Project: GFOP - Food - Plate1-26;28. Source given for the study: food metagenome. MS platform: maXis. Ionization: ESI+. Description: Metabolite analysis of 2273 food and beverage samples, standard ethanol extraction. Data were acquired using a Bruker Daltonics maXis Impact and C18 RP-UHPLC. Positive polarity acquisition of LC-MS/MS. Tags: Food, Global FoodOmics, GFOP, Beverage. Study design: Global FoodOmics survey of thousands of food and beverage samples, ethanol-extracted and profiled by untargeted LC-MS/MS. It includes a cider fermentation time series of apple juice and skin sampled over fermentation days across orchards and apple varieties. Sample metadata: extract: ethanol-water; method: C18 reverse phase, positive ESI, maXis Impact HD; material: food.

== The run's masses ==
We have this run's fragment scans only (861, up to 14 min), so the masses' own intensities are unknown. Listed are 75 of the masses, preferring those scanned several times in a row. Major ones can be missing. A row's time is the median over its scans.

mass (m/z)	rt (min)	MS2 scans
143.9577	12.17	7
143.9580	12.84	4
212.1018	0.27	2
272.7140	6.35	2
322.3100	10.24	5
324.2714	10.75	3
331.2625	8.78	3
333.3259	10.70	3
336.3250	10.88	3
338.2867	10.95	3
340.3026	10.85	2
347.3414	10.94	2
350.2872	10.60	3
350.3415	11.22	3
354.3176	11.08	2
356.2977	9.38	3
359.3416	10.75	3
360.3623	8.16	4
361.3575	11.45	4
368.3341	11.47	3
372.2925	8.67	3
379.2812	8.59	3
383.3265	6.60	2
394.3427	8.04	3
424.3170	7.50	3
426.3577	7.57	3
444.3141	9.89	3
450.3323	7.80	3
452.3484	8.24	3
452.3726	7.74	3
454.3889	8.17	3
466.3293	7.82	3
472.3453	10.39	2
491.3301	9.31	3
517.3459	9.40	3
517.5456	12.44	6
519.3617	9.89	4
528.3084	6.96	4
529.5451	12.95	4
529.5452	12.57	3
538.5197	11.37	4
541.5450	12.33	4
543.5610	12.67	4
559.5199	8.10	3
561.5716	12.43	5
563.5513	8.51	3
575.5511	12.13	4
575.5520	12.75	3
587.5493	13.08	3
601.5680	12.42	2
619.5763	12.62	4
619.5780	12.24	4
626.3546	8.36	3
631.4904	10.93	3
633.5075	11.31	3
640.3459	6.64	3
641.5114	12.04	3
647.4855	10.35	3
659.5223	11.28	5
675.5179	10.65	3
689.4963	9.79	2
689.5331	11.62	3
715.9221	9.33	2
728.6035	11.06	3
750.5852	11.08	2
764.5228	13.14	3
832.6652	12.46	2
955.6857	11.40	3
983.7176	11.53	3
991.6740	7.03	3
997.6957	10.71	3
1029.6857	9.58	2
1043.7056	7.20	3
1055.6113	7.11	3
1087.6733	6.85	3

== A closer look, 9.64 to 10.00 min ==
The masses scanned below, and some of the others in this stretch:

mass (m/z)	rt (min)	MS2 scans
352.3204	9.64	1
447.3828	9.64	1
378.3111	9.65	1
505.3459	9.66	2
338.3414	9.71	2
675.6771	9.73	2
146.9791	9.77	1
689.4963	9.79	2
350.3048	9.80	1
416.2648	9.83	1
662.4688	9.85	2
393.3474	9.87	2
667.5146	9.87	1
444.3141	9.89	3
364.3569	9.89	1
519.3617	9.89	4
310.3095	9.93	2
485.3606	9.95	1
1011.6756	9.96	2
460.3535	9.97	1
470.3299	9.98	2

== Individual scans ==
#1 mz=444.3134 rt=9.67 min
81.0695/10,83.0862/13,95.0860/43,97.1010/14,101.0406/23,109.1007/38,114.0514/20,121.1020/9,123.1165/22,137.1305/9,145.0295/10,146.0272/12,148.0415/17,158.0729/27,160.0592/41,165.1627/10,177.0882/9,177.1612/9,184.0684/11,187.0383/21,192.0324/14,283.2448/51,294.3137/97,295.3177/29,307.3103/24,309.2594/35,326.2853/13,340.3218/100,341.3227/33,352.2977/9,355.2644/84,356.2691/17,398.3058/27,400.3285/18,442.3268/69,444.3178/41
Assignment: Neutral losses: CH2O2 to 398.3058. Small ions: 165.1627 C12H21+, 123.1165 C9H15+, 109.1007 C8H13+, 97.1010 C7H13+, 81.0695 C6H9+. No confident formula. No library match.

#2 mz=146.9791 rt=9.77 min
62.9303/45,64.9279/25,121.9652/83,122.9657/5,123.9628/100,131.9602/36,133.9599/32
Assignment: Likely inorganic or metal-containing ion. (p = 0.80)

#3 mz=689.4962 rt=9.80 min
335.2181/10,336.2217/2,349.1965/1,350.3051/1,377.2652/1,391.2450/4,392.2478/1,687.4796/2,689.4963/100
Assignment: Tentative composition C39H70NaO8+. (p = 0.70).
Assigned peaks:
- 349.1965 C18H30NaO5+
- 689.4963 C39H70NaO8+ (precursor)

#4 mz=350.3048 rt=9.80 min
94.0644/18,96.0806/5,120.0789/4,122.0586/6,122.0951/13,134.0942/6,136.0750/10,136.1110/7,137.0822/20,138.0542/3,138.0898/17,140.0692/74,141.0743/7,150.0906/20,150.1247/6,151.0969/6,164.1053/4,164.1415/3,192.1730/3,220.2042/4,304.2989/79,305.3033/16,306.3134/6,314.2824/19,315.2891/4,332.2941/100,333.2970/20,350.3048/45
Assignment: Likely formula C22H39NO2 ([M+H]+, ion C22H40NO2+). (p = 0.83).
Assigned peaks:
- 94.0644 C6H8N+
- 96.0806 C6H10N+
- 122.0586 C7H8NO+
- 122.0951 C8H12N+
- 136.0750 C8H10NO+
- 136.1110 C9H14N+
- 137.0822 C8H11NO+•
- 138.0898 C8H12NO+
- 140.0692 C7H10NO2+
- 150.0906 C9H12NO+
- 304.2989 C21H38N+
- 306.3134 C21H40N+
- 314.2824 C22H36N+
- 332.2941 C22H38NO+
- 350.3048 C22H40NO2+ (precursor)

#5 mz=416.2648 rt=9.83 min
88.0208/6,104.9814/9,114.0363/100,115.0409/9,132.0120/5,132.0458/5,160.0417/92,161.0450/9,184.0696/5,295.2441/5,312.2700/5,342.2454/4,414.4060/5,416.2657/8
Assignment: Tentative formulas, best first: C22H42NO2S2+ 0.34. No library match.

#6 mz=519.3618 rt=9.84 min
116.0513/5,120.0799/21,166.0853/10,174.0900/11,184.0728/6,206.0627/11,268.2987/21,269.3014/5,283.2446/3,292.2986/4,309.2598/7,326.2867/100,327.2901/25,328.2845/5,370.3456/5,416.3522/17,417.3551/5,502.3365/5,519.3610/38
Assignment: Likely formula C30H50N2O3S ([M+H]+, ion C30H51N2O3S+). (p = 0.99). Likely class: Carboxylic acids and derivatives.
Possible structures for C30H50N2O3S [M+H]+ (probability):
- 13% CCCCCCCCC=CCCCCCCCCNC(CS)C(=O)NC(Cc1ccccc1)C(=O)O (in silico)
- 7% CCCCCCCCCCCCCCCCCC1NC(C(=O)NC(Cc2ccccc2)C(=O)O)CS1 (in silico)
- 80% not listed
Assigned peaks:
- 116.0513 C5H10NS+
- 120.0799 C8H10N+
- 166.0853 C9H12NO2+
- 174.0900 C11H12NO+
- 206.0627 C11H12NOS+
- 268.2987 C18H38N+
- 309.2598 C20H37S+
- 326.2867 C20H40NS+
- 370.3456 C26H44N+
- 519.3610 C30H51N2O3S+ (precursor)

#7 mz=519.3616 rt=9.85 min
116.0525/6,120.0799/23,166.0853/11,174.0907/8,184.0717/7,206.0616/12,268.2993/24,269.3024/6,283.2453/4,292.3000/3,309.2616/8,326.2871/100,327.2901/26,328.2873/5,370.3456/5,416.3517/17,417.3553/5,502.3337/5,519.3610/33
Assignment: Likely formula C30H50N2O3S ([M+H]+, ion C30H51N2O3S+). (p = 0.99). Likely class: Carboxylic acids and derivatives.
Possible structures for C30H50N2O3S [M+H]+ (probability):
- 13% CCCCCCCCC=CCCCCCCCCNC(CS)C(=O)NC(Cc1ccccc1)C(=O)O (in silico)
- 7% CCCCCCCCCCCCCCCCCC1NC(C(=O)NC(Cc2ccccc2)C(=O)O)CS1 (in silico)
- 80% not listed
Assigned peaks:
- 116.0525 C5H10NS+
- 120.0799 C8H10N+
- 166.0853 C9H12NO2+
- 174.0907 C11H12NO+
- 206.0616 C11H12NOS+
- 268.2993 C18H38N+
- 326.2871 C20H40NS+
- 370.3456 C26H44N+
- 502.3337 C30H48NO3S+
- 519.3610 C30H51N2O3S+ (precursor)

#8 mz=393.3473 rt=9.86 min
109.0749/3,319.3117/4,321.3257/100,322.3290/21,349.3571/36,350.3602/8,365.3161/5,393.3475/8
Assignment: Neutral losses: CO2 to 349.3571. Tentative formulas, best first: C24H45N2O2+ 0.77. If right, neutral C24H44N2O2, [M+H]+. Assuming C24H45N2O2+: fragment formulas: 365.3161 C22H41N2O2+, 349.3571 C23H45N2+, 321.3257 C21H41N2+. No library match.

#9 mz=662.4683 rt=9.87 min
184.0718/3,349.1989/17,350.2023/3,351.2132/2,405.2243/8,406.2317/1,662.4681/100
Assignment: Tentative formulas, best first: C35H70NO6P2+ 0.17. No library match.

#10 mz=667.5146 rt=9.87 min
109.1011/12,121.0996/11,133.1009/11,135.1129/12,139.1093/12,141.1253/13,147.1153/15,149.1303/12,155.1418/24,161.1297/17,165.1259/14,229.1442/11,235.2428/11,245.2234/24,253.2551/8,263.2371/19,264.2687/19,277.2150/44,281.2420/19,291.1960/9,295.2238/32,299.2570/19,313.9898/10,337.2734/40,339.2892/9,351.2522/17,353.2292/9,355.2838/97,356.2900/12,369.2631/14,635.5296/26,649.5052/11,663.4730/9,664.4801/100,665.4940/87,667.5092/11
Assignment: Tentative composition C39H71O8+.

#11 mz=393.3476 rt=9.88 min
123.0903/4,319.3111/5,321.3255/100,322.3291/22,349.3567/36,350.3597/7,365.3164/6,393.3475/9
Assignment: Neutral losses: CO2 to 349.3567. Tentative formulas, best first: C24H45N2O2+ 0.71. If right, neutral C24H44N2O2, [M+H]+. Assuming C24H45N2O2+: assigned ions: 349.3567 C23H45N2+, 321.3255 C21H41N2+, 123.0903 C7H11N2+. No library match.

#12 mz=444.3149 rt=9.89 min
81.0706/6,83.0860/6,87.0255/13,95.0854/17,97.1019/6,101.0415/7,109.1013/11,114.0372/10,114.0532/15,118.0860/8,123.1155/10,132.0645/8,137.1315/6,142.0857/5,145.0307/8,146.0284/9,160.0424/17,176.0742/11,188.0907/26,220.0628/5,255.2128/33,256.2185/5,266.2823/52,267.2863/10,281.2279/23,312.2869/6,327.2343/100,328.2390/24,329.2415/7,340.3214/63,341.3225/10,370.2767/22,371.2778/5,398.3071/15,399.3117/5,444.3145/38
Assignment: Neutral losses: CH2O2 to 398.3071. Small ions: 142.0857 C7H12NO2+, 137.1315 C10H17+, 132.0645 C5H10NO3+, 123.1155 C9H15+, 118.0860 C5H12NO2+, 109.1013 C8H13+, 95.0854 C7H11+. No confident formula. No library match.

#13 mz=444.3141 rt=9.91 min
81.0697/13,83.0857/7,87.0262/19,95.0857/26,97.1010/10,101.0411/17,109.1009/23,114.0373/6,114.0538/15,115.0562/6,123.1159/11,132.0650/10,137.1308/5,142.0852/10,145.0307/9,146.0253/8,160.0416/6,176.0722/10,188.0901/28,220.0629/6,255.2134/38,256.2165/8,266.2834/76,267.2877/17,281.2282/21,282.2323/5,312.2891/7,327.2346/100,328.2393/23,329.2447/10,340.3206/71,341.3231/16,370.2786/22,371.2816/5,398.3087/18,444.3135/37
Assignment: Tentative formulas, best first: C24H46NO4S+ 0.80. If right, neutral C24H45NO4S, [M+H]+. Assuming C24H46NO4S+: fragment formulas: 340.3206 C21H42NO2+, 327.2346 C19H35O2S+, 312.2891 C19H38NO2+, 281.2282 C18H33S+, 266.2834 C18H36N+, 255.2134 C16H31S+, 220.0629 C8H14NO4S+, 188.0901 C8H14NO4+, 176.0722 C7H14NO2S+, 160.0416 C6H10NO2S+, 146.0253 C5H8NO2S+, 145.0307 C6H9O2S+, 142.0852 C7H12NO2+, 137.1308 C10H17+, 132.0650 C5H10NO3+, 123.1159 C9H15+, 114.0538 C5H8NO2+, 114.0373 C5H8NS+, 109.1009 C8H13+, 101.0411 C5H9S+, 97.1010 C7H13+, 95.0857 C7H11+, 87.0262 C4H7S+, 83.0857 C6H11+, 81.0697 C6H9+. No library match.

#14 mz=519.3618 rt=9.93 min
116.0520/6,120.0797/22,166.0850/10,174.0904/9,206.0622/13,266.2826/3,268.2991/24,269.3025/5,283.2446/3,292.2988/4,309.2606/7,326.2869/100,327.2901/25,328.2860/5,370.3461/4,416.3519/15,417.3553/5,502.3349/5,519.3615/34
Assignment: Likely formula C30H50N2O3S ([M+H]+, ion C30H51N2O3S+). (p = 0.99). Likely class: Carboxylic acids and derivatives.
Possible structures for C30H50N2O3S [M+H]+ (probability):
- 13% CCCCCCCCC=CCCCCCCCCNC(CS)C(=O)NC(Cc1ccccc1)C(=O)O (in silico)
- 7% CCCCCCCCCCCCCCCCCC1NC(C(=O)NC(Cc2ccccc2)C(=O)O)CS1 (in silico)
- 80% not listed
Assigned peaks:
- 116.0520 C5H10NS+
- 120.0797 C8H10N+
- 166.0850 C9H12NO2+
- 174.0904 C11H12NO+
- 206.0622 C11H12NOS+
- 268.2991 C18H38N+
- 309.2606 C20H37S+
- 326.2869 C20H40NS+
- 519.3615 C30H51N2O3S+ (precursor)

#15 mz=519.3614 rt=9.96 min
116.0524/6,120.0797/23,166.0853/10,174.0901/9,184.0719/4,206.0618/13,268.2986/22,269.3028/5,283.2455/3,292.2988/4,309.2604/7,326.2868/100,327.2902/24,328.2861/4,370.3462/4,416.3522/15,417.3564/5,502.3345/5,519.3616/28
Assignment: Likely formula C30H50N2O3S ([M+H]+, ion C30H51N2O3S+). (p = 0.99).
Possible structures for C30H50N2O3S [M+H]+ (probability):
- 13% CCCCCCCCC=CCCCCCCCCNC(CS)C(=O)NC(Cc1ccccc1)C(=O)O (in silico)
- 7% CCCCCCCCCCCCCCCCCC1NC(C(=O)NC(Cc2ccccc2)C(=O)O)CS1 (in silico)
- 80% not listed
Assigned peaks:
- 116.0524 C5H10NS+
- 120.0797 C8H10N+
- 166.0853 C9H12NO2+
- 174.0901 C11H12NO+
- 206.0618 C11H12NOS+
- 268.2986 C18H38N+
- 309.2604 C20H37S+
- 326.2868 C20H40NS+
- 502.3345 C30H48NO3S+
- 519.3616 C30H51N2O3S+ (precursor)

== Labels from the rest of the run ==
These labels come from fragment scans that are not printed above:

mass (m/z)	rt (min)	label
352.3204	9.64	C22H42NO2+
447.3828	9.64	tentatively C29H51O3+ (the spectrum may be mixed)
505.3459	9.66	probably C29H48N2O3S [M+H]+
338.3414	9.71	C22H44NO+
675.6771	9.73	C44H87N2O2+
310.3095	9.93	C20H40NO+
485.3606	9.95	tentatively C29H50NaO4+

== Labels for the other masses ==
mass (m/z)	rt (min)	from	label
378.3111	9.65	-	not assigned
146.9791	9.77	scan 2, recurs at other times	probably an inorganic or metal-containing ion (perhaps background, or a peak's tail)
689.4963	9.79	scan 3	tentatively C39H70NaO8+
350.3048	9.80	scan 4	probably C22H39NO2 [M+H]+
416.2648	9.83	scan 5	not assigned
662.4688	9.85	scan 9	not assigned
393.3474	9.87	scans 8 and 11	not assigned
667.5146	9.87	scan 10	tentatively C39H71O8+
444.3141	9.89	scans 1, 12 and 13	not assigned
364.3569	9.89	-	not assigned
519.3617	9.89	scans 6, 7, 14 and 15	probably C30H50N2O3S [M+H]+
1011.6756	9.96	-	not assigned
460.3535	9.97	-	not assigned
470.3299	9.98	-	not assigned